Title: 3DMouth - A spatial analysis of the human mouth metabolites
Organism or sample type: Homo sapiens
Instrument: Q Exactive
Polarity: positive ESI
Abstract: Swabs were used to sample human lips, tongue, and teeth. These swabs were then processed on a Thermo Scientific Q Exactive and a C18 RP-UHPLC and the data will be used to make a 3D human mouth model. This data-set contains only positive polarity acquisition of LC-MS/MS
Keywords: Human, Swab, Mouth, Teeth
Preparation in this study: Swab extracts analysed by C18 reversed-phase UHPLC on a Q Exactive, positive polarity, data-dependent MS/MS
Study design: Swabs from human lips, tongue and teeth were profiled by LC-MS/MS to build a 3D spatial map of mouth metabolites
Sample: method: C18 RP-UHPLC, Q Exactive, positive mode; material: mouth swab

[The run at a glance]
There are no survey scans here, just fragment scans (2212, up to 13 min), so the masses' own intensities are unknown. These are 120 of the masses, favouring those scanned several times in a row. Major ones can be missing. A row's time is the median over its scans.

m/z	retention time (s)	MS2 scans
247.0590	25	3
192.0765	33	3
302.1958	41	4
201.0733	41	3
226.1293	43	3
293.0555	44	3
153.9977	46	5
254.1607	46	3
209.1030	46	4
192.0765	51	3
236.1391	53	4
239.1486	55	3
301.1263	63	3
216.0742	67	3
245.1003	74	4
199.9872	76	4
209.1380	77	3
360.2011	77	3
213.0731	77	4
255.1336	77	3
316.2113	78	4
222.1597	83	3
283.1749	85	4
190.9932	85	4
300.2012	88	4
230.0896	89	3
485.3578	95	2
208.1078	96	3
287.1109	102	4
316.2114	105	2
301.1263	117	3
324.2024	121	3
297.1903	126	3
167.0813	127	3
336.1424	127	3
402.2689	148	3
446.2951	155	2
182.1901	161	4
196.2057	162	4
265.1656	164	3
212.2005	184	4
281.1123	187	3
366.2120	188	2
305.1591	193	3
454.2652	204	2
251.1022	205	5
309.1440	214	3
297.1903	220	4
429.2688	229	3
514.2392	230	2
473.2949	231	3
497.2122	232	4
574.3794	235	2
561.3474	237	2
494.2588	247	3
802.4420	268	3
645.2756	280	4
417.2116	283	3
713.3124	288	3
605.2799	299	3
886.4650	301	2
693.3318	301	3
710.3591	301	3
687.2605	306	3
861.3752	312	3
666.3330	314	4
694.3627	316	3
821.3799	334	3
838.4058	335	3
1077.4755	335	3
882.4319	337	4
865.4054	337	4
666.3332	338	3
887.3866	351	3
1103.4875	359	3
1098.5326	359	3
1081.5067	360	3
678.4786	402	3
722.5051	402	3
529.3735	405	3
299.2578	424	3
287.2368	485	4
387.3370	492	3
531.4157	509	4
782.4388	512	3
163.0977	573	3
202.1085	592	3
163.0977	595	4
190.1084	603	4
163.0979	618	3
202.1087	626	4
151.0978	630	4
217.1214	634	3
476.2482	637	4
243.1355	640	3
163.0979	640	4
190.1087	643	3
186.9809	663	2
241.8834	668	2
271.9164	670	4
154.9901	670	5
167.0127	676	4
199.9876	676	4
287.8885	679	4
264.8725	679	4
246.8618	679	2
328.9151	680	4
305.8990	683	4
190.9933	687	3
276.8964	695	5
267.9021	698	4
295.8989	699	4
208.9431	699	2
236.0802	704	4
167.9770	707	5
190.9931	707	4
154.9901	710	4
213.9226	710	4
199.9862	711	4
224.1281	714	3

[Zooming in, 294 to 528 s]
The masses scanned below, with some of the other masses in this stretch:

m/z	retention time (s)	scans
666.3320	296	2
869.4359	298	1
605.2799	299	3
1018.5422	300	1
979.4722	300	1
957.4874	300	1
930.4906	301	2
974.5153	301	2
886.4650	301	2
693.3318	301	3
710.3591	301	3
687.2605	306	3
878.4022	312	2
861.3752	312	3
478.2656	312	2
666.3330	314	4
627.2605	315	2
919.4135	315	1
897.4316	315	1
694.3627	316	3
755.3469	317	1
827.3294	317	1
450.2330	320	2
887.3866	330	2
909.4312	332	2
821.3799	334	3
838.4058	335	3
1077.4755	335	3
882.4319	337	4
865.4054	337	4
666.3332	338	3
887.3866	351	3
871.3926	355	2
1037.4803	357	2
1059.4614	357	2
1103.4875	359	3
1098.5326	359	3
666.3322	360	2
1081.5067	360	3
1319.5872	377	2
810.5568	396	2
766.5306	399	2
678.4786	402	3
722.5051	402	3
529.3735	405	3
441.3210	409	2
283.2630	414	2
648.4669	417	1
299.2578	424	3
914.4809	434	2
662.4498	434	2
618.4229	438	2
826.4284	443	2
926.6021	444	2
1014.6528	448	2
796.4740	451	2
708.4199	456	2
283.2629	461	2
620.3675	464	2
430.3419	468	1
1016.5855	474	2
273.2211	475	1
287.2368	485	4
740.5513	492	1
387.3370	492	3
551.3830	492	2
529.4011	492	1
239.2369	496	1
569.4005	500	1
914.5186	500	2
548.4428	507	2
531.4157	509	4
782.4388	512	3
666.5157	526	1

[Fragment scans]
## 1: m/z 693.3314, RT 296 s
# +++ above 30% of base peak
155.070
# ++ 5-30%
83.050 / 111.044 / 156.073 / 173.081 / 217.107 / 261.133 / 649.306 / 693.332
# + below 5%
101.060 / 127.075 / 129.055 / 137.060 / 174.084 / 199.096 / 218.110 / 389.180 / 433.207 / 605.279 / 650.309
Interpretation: Likely formula C32H52O16 ([M+H]+, ion C32H53O16+).

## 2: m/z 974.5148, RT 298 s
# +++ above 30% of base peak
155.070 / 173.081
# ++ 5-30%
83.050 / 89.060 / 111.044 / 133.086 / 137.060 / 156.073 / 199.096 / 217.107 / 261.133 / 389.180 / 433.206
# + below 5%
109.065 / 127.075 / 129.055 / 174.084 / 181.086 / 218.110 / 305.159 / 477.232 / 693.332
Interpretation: Best ion formula, uncertain: C44H80NO22+.

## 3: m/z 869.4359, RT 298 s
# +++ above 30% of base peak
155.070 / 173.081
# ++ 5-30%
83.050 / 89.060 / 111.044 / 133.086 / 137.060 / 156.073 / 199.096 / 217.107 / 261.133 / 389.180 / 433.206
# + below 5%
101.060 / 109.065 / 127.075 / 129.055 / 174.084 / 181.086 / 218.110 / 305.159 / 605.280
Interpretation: Best ion formula, uncertain: C40H69O20+. Another ion of the same compound would help confirm this.

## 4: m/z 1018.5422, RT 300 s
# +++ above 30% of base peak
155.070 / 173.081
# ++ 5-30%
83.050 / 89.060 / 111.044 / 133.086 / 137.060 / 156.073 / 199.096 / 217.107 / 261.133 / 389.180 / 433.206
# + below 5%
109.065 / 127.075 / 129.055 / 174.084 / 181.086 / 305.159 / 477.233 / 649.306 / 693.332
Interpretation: Best ion formula, uncertain: C46H84NO23+.

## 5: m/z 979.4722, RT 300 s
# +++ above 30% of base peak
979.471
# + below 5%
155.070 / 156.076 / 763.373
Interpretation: Best ion formula, uncertain: C44H76NaO22+. Another ion of the same compound would help confirm this.

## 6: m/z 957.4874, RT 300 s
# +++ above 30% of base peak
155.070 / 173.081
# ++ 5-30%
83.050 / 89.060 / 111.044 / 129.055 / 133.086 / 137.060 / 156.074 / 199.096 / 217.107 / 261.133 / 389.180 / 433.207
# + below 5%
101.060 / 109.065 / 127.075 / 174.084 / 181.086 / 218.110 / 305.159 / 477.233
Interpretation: Best ion formula, uncertain: C44H77O22+. Another ion of the same compound would help confirm this.

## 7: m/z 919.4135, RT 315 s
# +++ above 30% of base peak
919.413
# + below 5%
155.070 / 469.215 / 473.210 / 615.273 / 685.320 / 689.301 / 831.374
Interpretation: Likely formula C41H68O21 ([M+Na]+, ion C41H68NaO21+). Another ion of the same compound would help confirm this.

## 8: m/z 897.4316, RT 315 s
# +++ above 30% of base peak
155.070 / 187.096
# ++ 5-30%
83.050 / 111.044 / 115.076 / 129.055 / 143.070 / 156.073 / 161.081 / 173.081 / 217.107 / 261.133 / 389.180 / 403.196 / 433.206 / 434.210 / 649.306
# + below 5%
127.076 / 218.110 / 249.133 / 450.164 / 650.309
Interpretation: Elutes with scan 7, and the two masses fit one molecule, C41H68O21, as [M+Na]+ there and [M+H]+ here. So this ion is probably C41H69O21+.

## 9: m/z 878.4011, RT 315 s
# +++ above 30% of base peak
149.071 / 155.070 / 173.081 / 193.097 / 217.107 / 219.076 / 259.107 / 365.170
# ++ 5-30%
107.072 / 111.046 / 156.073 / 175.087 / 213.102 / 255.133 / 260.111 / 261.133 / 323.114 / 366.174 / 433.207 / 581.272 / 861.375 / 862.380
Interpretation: Best ion formula, uncertain: C41H60N5O16+.

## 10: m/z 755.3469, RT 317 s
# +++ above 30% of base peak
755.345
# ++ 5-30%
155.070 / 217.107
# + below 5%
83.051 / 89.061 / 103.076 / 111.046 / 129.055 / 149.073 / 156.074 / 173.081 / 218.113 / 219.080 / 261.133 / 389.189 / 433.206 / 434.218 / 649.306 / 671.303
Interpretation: Small ions: 111.046 C6H7O2+, 89.061 C4H9O2+, 83.051 C5H7O+.

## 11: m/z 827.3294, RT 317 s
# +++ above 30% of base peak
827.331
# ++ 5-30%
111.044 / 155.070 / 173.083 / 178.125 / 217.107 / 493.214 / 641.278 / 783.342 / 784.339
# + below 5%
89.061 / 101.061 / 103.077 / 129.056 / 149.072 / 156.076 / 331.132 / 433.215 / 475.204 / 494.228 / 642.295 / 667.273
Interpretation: Mass differences fit CO2 to 783.342. Small ions: 103.077 C5H11O2+, 89.061 C4H9O2+. Commonly read as 89.061 (polyethylene glycol unit), though other structures fit.

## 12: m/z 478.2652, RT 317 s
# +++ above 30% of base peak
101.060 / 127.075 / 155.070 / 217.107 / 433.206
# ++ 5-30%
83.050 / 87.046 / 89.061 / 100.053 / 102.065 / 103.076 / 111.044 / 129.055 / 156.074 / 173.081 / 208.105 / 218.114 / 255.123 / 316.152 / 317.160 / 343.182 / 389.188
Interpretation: Formula candidates: C22H40NO10+, score 0.38. Mass differences fit C2H7N to 433.206. Small ions: 89.061 C4H9O2+, 87.046 C4H7O2+.

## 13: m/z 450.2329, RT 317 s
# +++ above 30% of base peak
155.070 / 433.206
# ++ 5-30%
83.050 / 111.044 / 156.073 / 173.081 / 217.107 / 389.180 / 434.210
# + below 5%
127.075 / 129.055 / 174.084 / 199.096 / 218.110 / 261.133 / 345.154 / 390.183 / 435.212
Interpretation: Likely 1,4,7,14,17,20-hexaoxacyclohexacosane-8,13,21,26-tetrone, O=C1CCCCC(=O)OCCOCCOC(=O)CCCCC(=O)OCCOCCO1 (C20H32O10, [M+NH4]+). Likely class: Carboxylic acids and derivatives.
Possible structures for C20H32O10 [M+NH4]+ (probability): 1,4,7,14,17,20-hexaoxacyclohexacosane-8,13,21,26-tetrone, O=C1CCCCC(=O)OCCOCCOC(=O)CCCCC(=O)OCCOCCO1: 74%; other: 26%

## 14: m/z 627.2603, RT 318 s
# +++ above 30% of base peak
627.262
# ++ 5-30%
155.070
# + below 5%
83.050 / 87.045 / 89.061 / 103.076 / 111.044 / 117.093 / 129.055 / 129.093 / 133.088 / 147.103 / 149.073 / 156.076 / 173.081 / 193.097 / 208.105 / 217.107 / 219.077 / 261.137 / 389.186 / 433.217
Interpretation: Best ion formula, uncertain: C28H44NaO14+. Another ion of the same compound would help confirm this.

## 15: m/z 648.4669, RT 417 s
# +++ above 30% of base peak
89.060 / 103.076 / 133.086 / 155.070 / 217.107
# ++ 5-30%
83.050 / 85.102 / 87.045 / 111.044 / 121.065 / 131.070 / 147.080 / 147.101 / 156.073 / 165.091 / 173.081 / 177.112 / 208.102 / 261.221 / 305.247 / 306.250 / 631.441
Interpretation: Likely formula C34H62O10 ([M+NH4]+, ion C34H66NO10+).

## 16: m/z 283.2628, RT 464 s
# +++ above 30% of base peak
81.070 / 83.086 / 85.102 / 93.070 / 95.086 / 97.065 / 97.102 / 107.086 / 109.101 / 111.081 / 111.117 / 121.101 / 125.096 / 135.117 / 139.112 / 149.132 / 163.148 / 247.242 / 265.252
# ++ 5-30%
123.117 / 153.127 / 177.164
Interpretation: Ion formula C18H35O2+; adduct and structure open.

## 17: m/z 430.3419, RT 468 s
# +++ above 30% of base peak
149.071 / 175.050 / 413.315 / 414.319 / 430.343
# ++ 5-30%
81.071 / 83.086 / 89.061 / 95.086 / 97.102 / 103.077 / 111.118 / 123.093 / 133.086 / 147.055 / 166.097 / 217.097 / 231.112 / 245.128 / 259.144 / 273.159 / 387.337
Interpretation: Ion formula C26H44N3O2+; adduct and structure open. Likely class: Benzene and substituted derivatives.

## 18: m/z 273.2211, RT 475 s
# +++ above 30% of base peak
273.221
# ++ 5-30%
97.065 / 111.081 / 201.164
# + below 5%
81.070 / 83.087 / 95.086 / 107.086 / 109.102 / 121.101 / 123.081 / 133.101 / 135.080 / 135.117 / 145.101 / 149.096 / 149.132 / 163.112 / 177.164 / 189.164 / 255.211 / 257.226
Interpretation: Likely formula C19H28O ([M+H]+, ion C19H29O+).

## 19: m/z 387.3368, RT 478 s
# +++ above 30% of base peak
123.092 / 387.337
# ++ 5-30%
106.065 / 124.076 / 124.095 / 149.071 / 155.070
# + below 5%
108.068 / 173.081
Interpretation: Likely formula C25H42N2O ([M+H]+, ion C25H43N2O+). Likely class: Benzene and substituted derivatives.

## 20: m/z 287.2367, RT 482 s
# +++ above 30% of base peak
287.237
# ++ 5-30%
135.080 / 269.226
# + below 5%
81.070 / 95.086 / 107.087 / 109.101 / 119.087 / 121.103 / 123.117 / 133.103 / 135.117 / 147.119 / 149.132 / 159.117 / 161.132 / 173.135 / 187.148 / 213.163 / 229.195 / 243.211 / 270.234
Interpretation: Ion formula C20H31O+; adduct and structure open.

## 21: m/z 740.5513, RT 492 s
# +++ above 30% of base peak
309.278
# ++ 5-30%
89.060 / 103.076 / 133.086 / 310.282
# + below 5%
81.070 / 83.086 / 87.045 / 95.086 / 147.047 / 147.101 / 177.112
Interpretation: Likely formula C38H74O12 ([M+NH4]+, ion C38H78NO12+).
Possible structures for C38H74O12 [M+NH4]+ (probability): CCCCCCCCC=CCCCCCCCC(=O)OCCOCCOCCOCCOCCOCCOCCOCCOCCOCCO (in silico): 22%; other: 78%

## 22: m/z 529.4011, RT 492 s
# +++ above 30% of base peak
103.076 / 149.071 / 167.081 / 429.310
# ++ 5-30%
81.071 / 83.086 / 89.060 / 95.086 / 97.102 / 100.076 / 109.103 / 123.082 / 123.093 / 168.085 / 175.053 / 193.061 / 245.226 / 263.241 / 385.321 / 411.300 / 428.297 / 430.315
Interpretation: Best ion formula, uncertain: C32H53N2O4+.

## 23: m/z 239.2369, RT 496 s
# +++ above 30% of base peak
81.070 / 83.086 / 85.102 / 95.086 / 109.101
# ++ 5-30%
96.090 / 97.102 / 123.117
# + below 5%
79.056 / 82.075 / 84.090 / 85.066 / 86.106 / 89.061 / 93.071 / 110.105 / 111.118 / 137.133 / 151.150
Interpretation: Ion formula C16H31O+; adduct and structure open. Likely class: Fatty Acyls.

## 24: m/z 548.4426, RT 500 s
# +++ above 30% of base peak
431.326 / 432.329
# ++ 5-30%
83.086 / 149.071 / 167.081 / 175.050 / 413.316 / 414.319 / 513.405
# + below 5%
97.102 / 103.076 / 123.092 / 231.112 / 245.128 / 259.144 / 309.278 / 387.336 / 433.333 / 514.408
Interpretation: Likely formula C32H54N2O4 ([M+NH4]+, ion C32H58N3O4+).

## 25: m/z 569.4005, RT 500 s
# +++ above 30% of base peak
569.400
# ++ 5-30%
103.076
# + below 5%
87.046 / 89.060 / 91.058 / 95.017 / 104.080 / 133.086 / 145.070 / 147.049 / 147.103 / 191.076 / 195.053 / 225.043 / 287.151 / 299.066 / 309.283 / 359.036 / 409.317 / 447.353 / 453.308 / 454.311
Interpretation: Likely formula C30H58O8 ([M+Na]+, ion C30H58NaO8+). Another ion of the same compound would help confirm this.

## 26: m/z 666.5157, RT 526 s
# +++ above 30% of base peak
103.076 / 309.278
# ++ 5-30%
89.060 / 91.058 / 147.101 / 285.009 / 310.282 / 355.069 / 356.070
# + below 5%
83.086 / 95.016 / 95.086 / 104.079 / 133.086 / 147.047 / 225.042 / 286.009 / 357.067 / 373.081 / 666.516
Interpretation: Likely formula C35H68O10 ([M+NH4]+, ion C35H72NO10+).
Possible structures for C35H68O10 [M+NH4]+ (probability): CCCCCCCCC=CCCCCCCCC(=O)OCCOCCOCCOCCOCCOCCOCCOCCOC (in silico): 14%; other: 86%

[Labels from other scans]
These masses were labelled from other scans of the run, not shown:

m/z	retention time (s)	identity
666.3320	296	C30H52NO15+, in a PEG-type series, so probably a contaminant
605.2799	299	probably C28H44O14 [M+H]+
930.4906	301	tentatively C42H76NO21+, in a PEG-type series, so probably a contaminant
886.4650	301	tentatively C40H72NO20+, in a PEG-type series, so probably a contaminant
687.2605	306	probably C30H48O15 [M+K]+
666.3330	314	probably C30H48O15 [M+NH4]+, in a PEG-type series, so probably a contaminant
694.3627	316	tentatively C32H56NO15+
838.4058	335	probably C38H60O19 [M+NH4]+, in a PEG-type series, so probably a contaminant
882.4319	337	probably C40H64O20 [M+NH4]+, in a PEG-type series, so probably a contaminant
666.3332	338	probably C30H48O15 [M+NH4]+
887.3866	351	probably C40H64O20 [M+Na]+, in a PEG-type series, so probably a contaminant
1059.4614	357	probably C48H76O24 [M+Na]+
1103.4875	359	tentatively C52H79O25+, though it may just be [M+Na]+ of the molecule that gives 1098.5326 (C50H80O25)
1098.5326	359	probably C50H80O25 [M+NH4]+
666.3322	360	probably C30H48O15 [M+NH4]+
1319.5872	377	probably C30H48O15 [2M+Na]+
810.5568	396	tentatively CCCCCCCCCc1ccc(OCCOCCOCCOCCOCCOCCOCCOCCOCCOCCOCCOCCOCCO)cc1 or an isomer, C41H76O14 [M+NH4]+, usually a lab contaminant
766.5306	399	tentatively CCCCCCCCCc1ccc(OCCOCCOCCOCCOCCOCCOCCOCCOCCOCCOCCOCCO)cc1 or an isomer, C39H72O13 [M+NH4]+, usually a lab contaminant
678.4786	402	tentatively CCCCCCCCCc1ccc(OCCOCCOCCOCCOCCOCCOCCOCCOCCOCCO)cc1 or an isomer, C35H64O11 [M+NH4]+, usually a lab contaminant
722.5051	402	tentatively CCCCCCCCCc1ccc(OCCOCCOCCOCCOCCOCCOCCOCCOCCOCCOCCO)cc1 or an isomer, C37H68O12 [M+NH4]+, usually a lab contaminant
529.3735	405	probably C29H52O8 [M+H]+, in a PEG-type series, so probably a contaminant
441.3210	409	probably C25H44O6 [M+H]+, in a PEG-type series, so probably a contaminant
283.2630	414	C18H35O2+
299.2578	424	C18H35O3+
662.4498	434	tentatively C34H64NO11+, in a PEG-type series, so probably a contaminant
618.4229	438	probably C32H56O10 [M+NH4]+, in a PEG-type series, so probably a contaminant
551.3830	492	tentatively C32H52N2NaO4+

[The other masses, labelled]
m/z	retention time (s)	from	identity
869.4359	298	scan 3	tentatively C40H69O20+
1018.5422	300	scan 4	tentatively C46H84NO23+, in a PEG-type series, so probably a contaminant
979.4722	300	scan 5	tentatively C44H76NaO22+
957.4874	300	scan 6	tentatively C44H77O22+
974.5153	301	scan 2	tentatively C44H80NO22+, in a PEG-type series, so probably a contaminant
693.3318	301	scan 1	probably C32H52O16 [M+H]+
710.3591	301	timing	probably [M+NH4]+ of the molecule that gives 693.3318 (C32H52O16)
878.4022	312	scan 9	tentatively C41H60N5O16+
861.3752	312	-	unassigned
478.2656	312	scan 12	unassigned
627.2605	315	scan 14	tentatively C28H44NaO14+
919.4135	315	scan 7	probably C41H68O21 [M+Na]+
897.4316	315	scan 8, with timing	probably [M+H]+ of the molecule that gives 919.4135 (C41H68O21)
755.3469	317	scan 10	unassigned
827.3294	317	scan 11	unassigned
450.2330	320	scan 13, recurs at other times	likely 1,4,7,14,17,20-hexaoxacyclohexacosane-8,13,21,26-tetrone, C20H32O10 [M+NH4]+, usually a lab contaminant (perhaps background, or a peak's tail)
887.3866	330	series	probably an ethoxylated polymer, one of a series with steps of C2H4O
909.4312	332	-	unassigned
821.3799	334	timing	probably [M+H]+ of the molecule that gives 838.4058 (C38H60O19), in a PEG-type series, so probably a contaminant
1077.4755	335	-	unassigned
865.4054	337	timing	probably [M+H]+ of the molecule that gives 882.4319 (C40H64O20), in a PEG-type series, so probably a contaminant
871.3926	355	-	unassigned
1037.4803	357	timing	probably [M+H]+ of the molecule that gives 1059.4614 (C48H76O24)
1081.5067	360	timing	probably [M+H]+ of the molecule that gives 1098.5326 (C50H80O25)
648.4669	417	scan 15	probably C34H62O10 [M+NH4]+
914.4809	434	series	probably an ethoxylated polymer, one of a series with steps of C2H4O
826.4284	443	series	probably an ethoxylated polymer, one of a series with steps of C2H4O
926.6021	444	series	probably an ethoxylated polymer, one of a series with steps of C2H4O
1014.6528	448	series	probably an ethoxylated polymer, one of a series with steps of C2H4O
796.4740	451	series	probably an ethoxylated polymer, one of a series with steps of C2H4O
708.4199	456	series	probably an ethoxylated polymer, one of a series with steps of C2H4O
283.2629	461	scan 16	C18H35O2+
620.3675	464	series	probably an ethoxylated polymer, one of a series with steps of C2H4O
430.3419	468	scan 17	C26H44N3O2+
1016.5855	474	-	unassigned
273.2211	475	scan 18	probably C19H28O [M+H]+
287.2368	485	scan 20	C20H31O+
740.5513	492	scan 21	probably C38H74O12 [M+NH4]+
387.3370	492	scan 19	probably C25H42N2O [M+H]+
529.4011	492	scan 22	tentatively C32H53N2O4+
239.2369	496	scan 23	C16H31O+
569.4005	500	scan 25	probably C30H58O8 [M+Na]+
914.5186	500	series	probably an ethoxylated polymer, one of a series with steps of C2H4O
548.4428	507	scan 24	probably C32H54N2O4 [M+NH4]+
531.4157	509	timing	probably [M+H]+ of the molecule that gives 548.4428 (C32H54N2O4)
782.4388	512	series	probably an ethoxylated polymer, one of a series with steps of C2H4O
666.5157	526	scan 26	probably C35H68O10 [M+NH4]+

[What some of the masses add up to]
- At 301 s, 2 masses probably come from one molecule, C32H52O16: 693.3318 [M+H]+ and 710.3591 [M+NH4]+.
- At 315 s, 2 masses probably come from one molecule, C41H68O21: 919.4135 [M+Na]+ and 897.4316 [M+H]+.
- At 335 s, 2 masses probably come from one molecule, C38H60O19, in a PEG-type series, so probably a contaminant: 838.4058 [M+NH4]+ and 821.3799 [M+H]+.
- At 337 s, 2 masses probably come from one molecule, C40H64O20, in a PEG-type series, so probably a contaminant: 882.4319 [M+NH4]+ and 865.4054 [M+H]+.
- At 357 s, 2 masses probably come from one molecule, C48H76O24: 1059.4614 [M+Na]+ and 1037.4803 [M+H]+.
- At 359 s, 2 masses probably come from one molecule, C50H80O25: 1098.5326 [M+NH4]+ and 1081.5067 [M+H]+.
- At 507 s, 2 masses probably come from one molecule, C32H54N2O4: 548.4428 [M+NH4]+ and 531.4157 [M+H]+.